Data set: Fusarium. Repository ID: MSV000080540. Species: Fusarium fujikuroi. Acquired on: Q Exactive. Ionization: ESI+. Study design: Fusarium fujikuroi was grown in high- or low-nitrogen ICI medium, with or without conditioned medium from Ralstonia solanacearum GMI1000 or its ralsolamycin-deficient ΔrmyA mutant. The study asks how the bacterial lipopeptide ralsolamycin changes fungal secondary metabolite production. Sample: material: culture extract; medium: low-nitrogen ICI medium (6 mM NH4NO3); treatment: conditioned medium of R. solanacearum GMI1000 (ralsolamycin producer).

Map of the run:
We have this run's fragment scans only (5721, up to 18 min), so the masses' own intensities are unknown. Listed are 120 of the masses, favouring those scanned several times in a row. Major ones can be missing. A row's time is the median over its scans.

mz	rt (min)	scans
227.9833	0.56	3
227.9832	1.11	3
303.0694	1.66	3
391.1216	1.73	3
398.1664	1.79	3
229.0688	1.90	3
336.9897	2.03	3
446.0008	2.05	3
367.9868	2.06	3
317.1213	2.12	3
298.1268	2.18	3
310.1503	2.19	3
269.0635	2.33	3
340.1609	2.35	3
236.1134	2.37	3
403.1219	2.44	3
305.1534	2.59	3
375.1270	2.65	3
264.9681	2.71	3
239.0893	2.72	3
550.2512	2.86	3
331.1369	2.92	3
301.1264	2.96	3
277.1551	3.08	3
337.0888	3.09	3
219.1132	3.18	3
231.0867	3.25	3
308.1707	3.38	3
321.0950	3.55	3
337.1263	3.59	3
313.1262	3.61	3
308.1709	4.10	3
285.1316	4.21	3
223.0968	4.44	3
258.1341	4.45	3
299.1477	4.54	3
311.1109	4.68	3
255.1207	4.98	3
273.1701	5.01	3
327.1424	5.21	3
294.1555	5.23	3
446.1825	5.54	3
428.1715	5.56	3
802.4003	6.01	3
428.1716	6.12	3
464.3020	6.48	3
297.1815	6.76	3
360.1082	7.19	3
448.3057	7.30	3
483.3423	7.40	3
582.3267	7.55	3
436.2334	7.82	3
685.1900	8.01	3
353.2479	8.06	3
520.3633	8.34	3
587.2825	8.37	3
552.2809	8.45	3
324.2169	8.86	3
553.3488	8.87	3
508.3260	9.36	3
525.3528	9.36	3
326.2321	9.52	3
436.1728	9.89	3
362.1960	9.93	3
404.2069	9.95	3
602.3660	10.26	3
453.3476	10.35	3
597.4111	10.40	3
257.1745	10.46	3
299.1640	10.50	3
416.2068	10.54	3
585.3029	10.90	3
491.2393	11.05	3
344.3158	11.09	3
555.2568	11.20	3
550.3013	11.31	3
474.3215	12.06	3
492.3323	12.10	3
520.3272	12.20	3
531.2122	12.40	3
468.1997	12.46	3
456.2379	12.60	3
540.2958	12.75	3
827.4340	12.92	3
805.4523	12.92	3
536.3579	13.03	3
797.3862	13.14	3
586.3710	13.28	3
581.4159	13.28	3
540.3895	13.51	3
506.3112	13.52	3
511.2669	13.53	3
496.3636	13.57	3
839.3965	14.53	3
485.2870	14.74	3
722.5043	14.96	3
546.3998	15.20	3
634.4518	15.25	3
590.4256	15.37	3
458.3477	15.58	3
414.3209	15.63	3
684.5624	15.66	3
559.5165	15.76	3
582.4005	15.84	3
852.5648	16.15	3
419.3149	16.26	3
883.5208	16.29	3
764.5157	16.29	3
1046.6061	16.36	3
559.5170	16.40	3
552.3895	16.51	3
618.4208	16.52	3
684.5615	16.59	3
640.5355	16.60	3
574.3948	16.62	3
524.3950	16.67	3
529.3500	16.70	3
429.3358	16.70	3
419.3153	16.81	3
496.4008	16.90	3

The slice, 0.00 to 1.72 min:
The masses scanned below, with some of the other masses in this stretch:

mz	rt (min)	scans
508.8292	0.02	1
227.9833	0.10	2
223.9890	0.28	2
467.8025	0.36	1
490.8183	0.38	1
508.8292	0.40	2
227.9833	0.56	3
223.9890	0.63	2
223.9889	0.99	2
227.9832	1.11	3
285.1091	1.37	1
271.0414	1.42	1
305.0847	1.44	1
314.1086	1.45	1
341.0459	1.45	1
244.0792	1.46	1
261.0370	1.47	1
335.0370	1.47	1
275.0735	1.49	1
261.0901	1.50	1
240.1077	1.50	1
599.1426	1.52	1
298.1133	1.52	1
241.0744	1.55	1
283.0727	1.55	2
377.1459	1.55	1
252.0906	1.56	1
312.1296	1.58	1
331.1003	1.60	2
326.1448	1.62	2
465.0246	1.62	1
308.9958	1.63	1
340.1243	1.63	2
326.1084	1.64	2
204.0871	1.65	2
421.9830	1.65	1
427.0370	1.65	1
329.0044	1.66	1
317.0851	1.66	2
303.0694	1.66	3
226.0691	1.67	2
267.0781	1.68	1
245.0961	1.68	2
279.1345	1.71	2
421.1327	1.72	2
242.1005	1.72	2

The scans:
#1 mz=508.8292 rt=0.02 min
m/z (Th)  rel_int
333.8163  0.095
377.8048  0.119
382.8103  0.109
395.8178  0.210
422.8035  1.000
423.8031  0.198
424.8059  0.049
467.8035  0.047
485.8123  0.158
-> Reads as inorganic or metal-containing ion.

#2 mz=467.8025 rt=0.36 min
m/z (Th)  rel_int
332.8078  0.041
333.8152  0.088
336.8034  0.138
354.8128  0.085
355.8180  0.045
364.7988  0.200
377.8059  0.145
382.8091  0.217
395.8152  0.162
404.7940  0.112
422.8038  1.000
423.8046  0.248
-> Reads as inorganic or metal-containing ion.

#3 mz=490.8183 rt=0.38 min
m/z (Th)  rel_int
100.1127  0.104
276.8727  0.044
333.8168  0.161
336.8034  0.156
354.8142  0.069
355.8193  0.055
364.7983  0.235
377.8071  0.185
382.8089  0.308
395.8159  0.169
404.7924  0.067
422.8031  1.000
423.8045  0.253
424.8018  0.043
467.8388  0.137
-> Reads as inorganic or metal-containing ion.

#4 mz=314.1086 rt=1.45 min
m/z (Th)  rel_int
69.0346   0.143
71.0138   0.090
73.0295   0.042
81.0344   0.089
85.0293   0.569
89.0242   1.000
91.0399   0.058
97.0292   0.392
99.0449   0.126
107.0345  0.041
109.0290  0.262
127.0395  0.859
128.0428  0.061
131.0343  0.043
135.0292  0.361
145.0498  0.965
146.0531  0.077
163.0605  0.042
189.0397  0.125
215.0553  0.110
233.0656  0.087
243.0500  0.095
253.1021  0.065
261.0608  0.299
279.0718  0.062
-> Ion C10H20NO10+, likely [M+NH4]+ of C10H16O10; structure open.
Peaks: 279.0718 C10H15O9+; 261.0608 C10H13O8+; 243.0500 C10H11O7+; 233.0656 C9H13O7+; 215.0553 C9H11O6+; 189.0397 C7H9O6+; 163.0605 C6H11O5+; 145.0498 C6H9O4+; 135.0292 C4H7O5+; 131.0343 C5H7O4+; 127.0395 C6H7O3+; 109.0290 C6H5O2+; 107.0345 C3H7O4+; 99.0449 C5H7O2+; 97.0292 C5H5O2+; 91.0399 C3H7O3+; 89.0242 C3H5O3+; 85.0293 C4H5O2+; 81.0344 C5H5O+; 73.0295 C3H5O2+; 71.0138 C3H3O2+; 69.0346 C4H5O+
Ranked candidates for C10H16O10 [M+NH4]+: O=CC(OC(=O)C(O)CC(=O)O)C(O)C(O)C(O)CO 0.10; O=C(CC(O)C(=O)O)OCC1OC(O)C(O)C(O)C1O (in silico) 0.09; O=C(O)CC(O)C(=O)OCC1OC(O)C(O)C(O)C1O 0.07; none of these 0.74

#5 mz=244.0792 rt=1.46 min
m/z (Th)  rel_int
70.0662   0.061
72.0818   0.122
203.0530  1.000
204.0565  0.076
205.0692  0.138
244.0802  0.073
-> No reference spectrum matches. Candidate ion formulas, none certain: C14H14NOS+, score 0.44; C8H15NNaO6+, score 0.12.

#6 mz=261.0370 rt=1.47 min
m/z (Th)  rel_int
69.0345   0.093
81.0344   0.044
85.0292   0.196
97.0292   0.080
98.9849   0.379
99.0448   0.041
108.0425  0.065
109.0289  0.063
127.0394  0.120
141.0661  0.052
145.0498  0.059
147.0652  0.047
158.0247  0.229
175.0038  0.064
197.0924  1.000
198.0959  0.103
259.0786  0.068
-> The ion is C6H14O9P+. Much of the strong signal is not assigned to this ion.

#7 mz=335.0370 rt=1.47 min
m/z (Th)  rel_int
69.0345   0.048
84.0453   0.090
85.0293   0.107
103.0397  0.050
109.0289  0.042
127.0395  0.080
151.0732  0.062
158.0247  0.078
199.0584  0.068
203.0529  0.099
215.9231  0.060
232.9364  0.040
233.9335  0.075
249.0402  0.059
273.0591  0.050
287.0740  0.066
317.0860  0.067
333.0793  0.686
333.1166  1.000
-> Elutes with scan 4, and the two masses fit one molecule, C10H16O10, as [M+NH4]+ there and [M+K]+ here. That would make the ion C10H16KO10+.

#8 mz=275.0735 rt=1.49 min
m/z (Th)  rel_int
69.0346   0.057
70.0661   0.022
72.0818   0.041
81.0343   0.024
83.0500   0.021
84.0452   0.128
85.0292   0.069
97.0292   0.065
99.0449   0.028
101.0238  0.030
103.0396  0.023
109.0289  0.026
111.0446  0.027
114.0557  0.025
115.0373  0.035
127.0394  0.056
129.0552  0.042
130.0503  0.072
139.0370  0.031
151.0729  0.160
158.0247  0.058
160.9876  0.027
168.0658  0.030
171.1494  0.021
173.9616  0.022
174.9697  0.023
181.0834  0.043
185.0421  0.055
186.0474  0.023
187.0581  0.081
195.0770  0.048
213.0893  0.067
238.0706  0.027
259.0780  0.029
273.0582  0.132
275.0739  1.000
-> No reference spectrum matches. No formula scored well. Low-mass fragments fit 129.0552 C6H9O3+, 111.0446 C6H7O2+, 109.0289 C6H5O2+, 103.0396 C4H7O3+, 101.0238 C4H5O3+, 99.0449 C5H7O2+, 97.0292 C5H5O2+, 85.0292 C4H5O2+, 83.0500 C5H7O+, 81.0343 C5H5O+, 70.0661 C4H8N+.

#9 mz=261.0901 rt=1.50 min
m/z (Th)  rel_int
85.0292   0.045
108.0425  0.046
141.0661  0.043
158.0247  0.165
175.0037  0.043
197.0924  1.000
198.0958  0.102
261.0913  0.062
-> Ion formula probably C10H17N2O4S+.
Peaks: 261.0913 precursor; 197.0924 C9H13N2O3+; 141.0661 C6H9N2O2+; 85.0292 C4H5O2+

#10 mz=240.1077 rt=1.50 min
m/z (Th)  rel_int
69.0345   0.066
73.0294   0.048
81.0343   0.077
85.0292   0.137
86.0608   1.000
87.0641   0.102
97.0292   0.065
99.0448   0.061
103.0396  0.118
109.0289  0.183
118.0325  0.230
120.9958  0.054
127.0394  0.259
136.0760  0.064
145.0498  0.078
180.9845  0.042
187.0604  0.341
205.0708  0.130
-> The ion is C8H18NO7+.
Peaks: 205.0708 C8H13O6+; 187.0604 C8H11O5+; 145.0498 C6H9O4+; 127.0394 C6H7O3+; 109.0289 C6H5O2+; 103.0396 C4H7O3+; 99.0448 C5H7O2+; 97.0292 C5H5O2+; 85.0292 C4H5O2+; 81.0343 C5H5O+; 73.0294 C3H5O2+; 69.0345 C4H5O+

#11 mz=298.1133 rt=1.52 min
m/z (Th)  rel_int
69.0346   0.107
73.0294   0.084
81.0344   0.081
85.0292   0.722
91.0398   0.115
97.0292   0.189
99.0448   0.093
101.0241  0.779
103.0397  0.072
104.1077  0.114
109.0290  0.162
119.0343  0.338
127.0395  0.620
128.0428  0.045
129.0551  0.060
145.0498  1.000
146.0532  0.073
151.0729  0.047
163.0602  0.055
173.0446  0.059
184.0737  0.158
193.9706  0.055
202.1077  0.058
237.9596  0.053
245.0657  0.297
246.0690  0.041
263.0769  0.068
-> Ion C10H20NO9+, likely [M+NH4]+ of C10H16O9; structure open.
Peaks: 263.0769 C10H15O8+; 245.0657 C10H13O7+; 202.1077 C9H16NO4+; 173.0446 C7H9O5+; 163.0602 C6H11O5+; 145.0498 C6H9O4+; 129.0551 C6H9O3+; 127.0395 C6H7O3+; 119.0343 C4H7O4+; 109.0290 C6H5O2+; 103.0397 C4H7O3+; 101.0241 C4H5O3+; 99.0448 C5H7O2+; 97.0292 C5H5O2+; 91.0398 C3H7O3+; 85.0292 C4H5O2+; 81.0344 C5H5O+; 73.0294 C3H5O2+; 69.0346 C4H5O+

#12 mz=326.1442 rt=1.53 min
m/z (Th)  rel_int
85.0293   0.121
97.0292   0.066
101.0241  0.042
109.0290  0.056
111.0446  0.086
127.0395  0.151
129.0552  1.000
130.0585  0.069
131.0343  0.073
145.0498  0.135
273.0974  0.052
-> Ion C12H24NO9+, likely [M+NH4]+ of C12H20O9; structure open.
Peaks: 273.0974 C12H17O7+; 145.0498 C6H9O4+; 131.0343 C5H7O4+; 129.0552 C6H9O3+; 127.0395 C6H7O3+; 111.0446 C6H7O2+; 109.0290 C6H5O2+; 101.0241 C4H5O3+; 97.0292 C5H5O2+; 85.0293 C4H5O2+

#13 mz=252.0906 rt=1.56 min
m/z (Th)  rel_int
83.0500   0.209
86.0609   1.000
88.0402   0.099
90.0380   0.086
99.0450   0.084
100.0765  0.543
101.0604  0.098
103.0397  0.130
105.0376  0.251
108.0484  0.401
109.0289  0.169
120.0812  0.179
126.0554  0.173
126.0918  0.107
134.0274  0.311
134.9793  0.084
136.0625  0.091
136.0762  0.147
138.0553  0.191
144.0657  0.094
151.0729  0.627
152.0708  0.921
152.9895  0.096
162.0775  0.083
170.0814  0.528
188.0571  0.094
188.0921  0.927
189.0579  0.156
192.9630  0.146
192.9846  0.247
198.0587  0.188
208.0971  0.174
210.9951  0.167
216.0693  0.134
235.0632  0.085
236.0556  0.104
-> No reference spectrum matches. Candidate ion formulas, none certain: C9H18NO5S+, score 0.65. If right, neutral C9H17NO5S, [M+H]+. Under C9H18NO5S+: fragments: 235.0632 C9H15O5S+, 216.0693 C9H14NO3S+, 198.0587 C9H12NO2S+, 189.0579 C8H13O3S+, 188.0921 C8H14NO4+, 170.0814 C8H12NO3+, 162.0775 C6H12NO4+, 152.0708 C8H10NO2+, 144.0657 C6H10NO3+, 138.0553 C7H8NO2+, 136.0762 C8H10NO+, 134.0274 C4H8NO2S+, 126.0918 C7H12NO+, 126.0554 C6H8NO2+, 120.0812 C8H10N+, 109.0289 C6H5O2+, 108.0484 C3H10NOS+, 105.0376 C4H9OS+, 103.0397 C4H7O3+, 101.0604 C5H9O2+, 100.0765 C5H10NO+, 99.0450 C5H7O2+, 90.0380 C3H8NS+, 88.0402 C3H6NO2+, 86.0609 C4H8NO+, 83.0500 C5H7O+. Neutral losses: 2 H2O to 216.0693, 3 H2O to 198.0587.

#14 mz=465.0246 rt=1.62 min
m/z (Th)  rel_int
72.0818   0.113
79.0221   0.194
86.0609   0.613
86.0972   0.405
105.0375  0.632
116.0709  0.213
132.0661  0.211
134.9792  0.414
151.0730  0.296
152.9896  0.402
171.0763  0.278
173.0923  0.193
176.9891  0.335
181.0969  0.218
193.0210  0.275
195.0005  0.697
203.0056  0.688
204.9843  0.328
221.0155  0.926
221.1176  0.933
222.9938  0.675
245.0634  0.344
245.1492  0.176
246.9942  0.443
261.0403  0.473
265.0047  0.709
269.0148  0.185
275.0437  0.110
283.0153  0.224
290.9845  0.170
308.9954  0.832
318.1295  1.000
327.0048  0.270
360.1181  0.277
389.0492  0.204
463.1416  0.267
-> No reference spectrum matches. No formula scored well. Low-mass fragments fit 173.0923 C7H13N2O3+, 171.0763 C7H11N2O3+, 132.0661 C5H10NO3+, 116.0709 C5H10NO2+, 86.0972 C5H12N+, 86.0609 C4H8NO+. Often a marker: 86.0972 (leucine or isoleucine immonium); isomers are possible.

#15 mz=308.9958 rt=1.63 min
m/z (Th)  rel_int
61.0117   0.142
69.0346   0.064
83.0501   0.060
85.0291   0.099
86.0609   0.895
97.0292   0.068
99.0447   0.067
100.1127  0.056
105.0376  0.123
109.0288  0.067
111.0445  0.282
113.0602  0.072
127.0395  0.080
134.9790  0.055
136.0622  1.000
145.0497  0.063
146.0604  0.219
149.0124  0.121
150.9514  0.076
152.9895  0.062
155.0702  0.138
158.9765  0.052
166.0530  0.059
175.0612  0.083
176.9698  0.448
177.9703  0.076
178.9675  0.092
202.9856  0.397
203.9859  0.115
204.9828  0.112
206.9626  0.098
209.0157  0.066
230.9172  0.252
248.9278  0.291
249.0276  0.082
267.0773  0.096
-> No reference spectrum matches. No formula scored well. Low-mass fragments fit 100.1127 C6H14N+, 99.0447 C5H7O2+, 97.0292 C5H5O2+, 86.0609 C4H8NO+, 85.0291 C4H5O2+, 83.0501 C5H7O+.

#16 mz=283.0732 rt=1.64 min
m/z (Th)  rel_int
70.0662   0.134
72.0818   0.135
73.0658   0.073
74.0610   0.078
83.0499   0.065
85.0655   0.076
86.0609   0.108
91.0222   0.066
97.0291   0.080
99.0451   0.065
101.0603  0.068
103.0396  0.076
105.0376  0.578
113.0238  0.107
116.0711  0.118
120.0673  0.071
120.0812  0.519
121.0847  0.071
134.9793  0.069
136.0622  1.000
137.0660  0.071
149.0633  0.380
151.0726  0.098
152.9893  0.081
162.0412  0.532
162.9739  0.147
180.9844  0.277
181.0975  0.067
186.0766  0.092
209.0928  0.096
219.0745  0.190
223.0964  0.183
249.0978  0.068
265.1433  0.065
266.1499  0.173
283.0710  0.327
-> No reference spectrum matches. No formula scored well. Low-mass fragments fit 136.0622 C5H6N5+, 120.0812 C8H10N+, 116.0711 C5H10NO2+, 113.0238 C5H5O3+, 103.0396 C4H7O3+, 101.0603 C5H9O2+, 99.0451 C5H7O2+, 97.0291 C5H5O2+, 86.0609 C4H8NO+, 85.0655 C5H9O+, 83.0499 C5H7O+, 74.0610 C3H8NO+. Often a marker: 136.0622 (protonated adenine), 120.0812 (phenylalanine immonium); isomers are possible.

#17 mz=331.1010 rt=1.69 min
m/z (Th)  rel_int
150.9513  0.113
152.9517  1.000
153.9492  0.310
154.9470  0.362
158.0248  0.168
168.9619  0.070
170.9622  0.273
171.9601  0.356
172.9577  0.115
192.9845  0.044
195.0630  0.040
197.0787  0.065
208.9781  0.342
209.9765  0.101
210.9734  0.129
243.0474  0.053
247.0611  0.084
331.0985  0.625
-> Elutes with scan 12, and the two masses fit one molecule, C12H20O9, as [M+NH4]+ there and [M+Na]+ here. Going by this scan only: Probably not a sample metabolite as such: iron adduct ion, FeC12H25N3O2S+.

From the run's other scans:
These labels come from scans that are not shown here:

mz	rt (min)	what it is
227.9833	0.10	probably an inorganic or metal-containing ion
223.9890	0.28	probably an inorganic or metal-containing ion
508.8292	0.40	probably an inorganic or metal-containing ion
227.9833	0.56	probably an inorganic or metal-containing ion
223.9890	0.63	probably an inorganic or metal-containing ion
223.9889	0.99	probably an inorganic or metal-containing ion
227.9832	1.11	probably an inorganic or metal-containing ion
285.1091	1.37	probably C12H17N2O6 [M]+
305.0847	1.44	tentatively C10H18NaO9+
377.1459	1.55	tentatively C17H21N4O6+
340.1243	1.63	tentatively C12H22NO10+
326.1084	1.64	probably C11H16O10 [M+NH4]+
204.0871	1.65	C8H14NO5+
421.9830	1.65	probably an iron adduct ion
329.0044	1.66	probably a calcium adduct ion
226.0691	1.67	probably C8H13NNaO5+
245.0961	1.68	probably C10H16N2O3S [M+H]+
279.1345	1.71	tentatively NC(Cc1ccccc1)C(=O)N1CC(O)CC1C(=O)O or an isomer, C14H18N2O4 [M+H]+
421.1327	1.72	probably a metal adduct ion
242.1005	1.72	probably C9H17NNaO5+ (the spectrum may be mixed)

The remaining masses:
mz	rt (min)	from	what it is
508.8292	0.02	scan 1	probably an inorganic or metal-containing ion
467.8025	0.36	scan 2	probably an inorganic or metal-containing ion
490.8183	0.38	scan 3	probably an inorganic or metal-containing ion
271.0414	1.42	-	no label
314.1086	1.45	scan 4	probably C10H16O10 [M+NH4]+
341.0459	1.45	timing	probably [M+2Na-H]+ of the molecule that gives 314.1086 (C10H16O10)
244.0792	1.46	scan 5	no label
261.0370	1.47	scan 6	probably C6H14O9P+ (the spectrum may be mixed)
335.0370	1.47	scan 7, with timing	probably [M+K]+ of the molecule that gives 314.1086 (C10H16O10)
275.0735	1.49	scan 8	no label
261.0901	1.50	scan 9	tentatively C10H17N2O4S+
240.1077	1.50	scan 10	C8H18NO7+
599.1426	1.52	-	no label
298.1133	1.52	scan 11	probably C10H16O9 [M+NH4]+
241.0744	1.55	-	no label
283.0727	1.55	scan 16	no label
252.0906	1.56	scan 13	no label
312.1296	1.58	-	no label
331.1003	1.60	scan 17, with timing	probably [M+Na]+ of the molecule that gives 326.1448 (C12H20O9)
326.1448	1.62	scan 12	probably C12H20O9 [M+NH4]+
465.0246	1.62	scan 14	no label
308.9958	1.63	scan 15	no label
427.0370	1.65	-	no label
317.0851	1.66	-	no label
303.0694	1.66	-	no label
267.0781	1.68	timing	probably [M+Na]+ of the molecule that gives 245.0961 (C10H16N2O3S)

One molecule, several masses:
- At 1.45 min, 3 masses probably come from one molecule, C10H16O10: 314.1086 [M+NH4]+, 335.0370 [M+K]+ and 341.0459 [M+2Na-H]+.
- At 1.62 min, 2 masses probably come from one molecule, C12H20O9: 326.1448 [M+NH4]+ and 331.1003 [M+Na]+.
- At 1.68 min, 2 masses probably come from one molecule, C10H16N2O3S: 245.0961 [M+H]+ and 267.0781 [M+Na]+.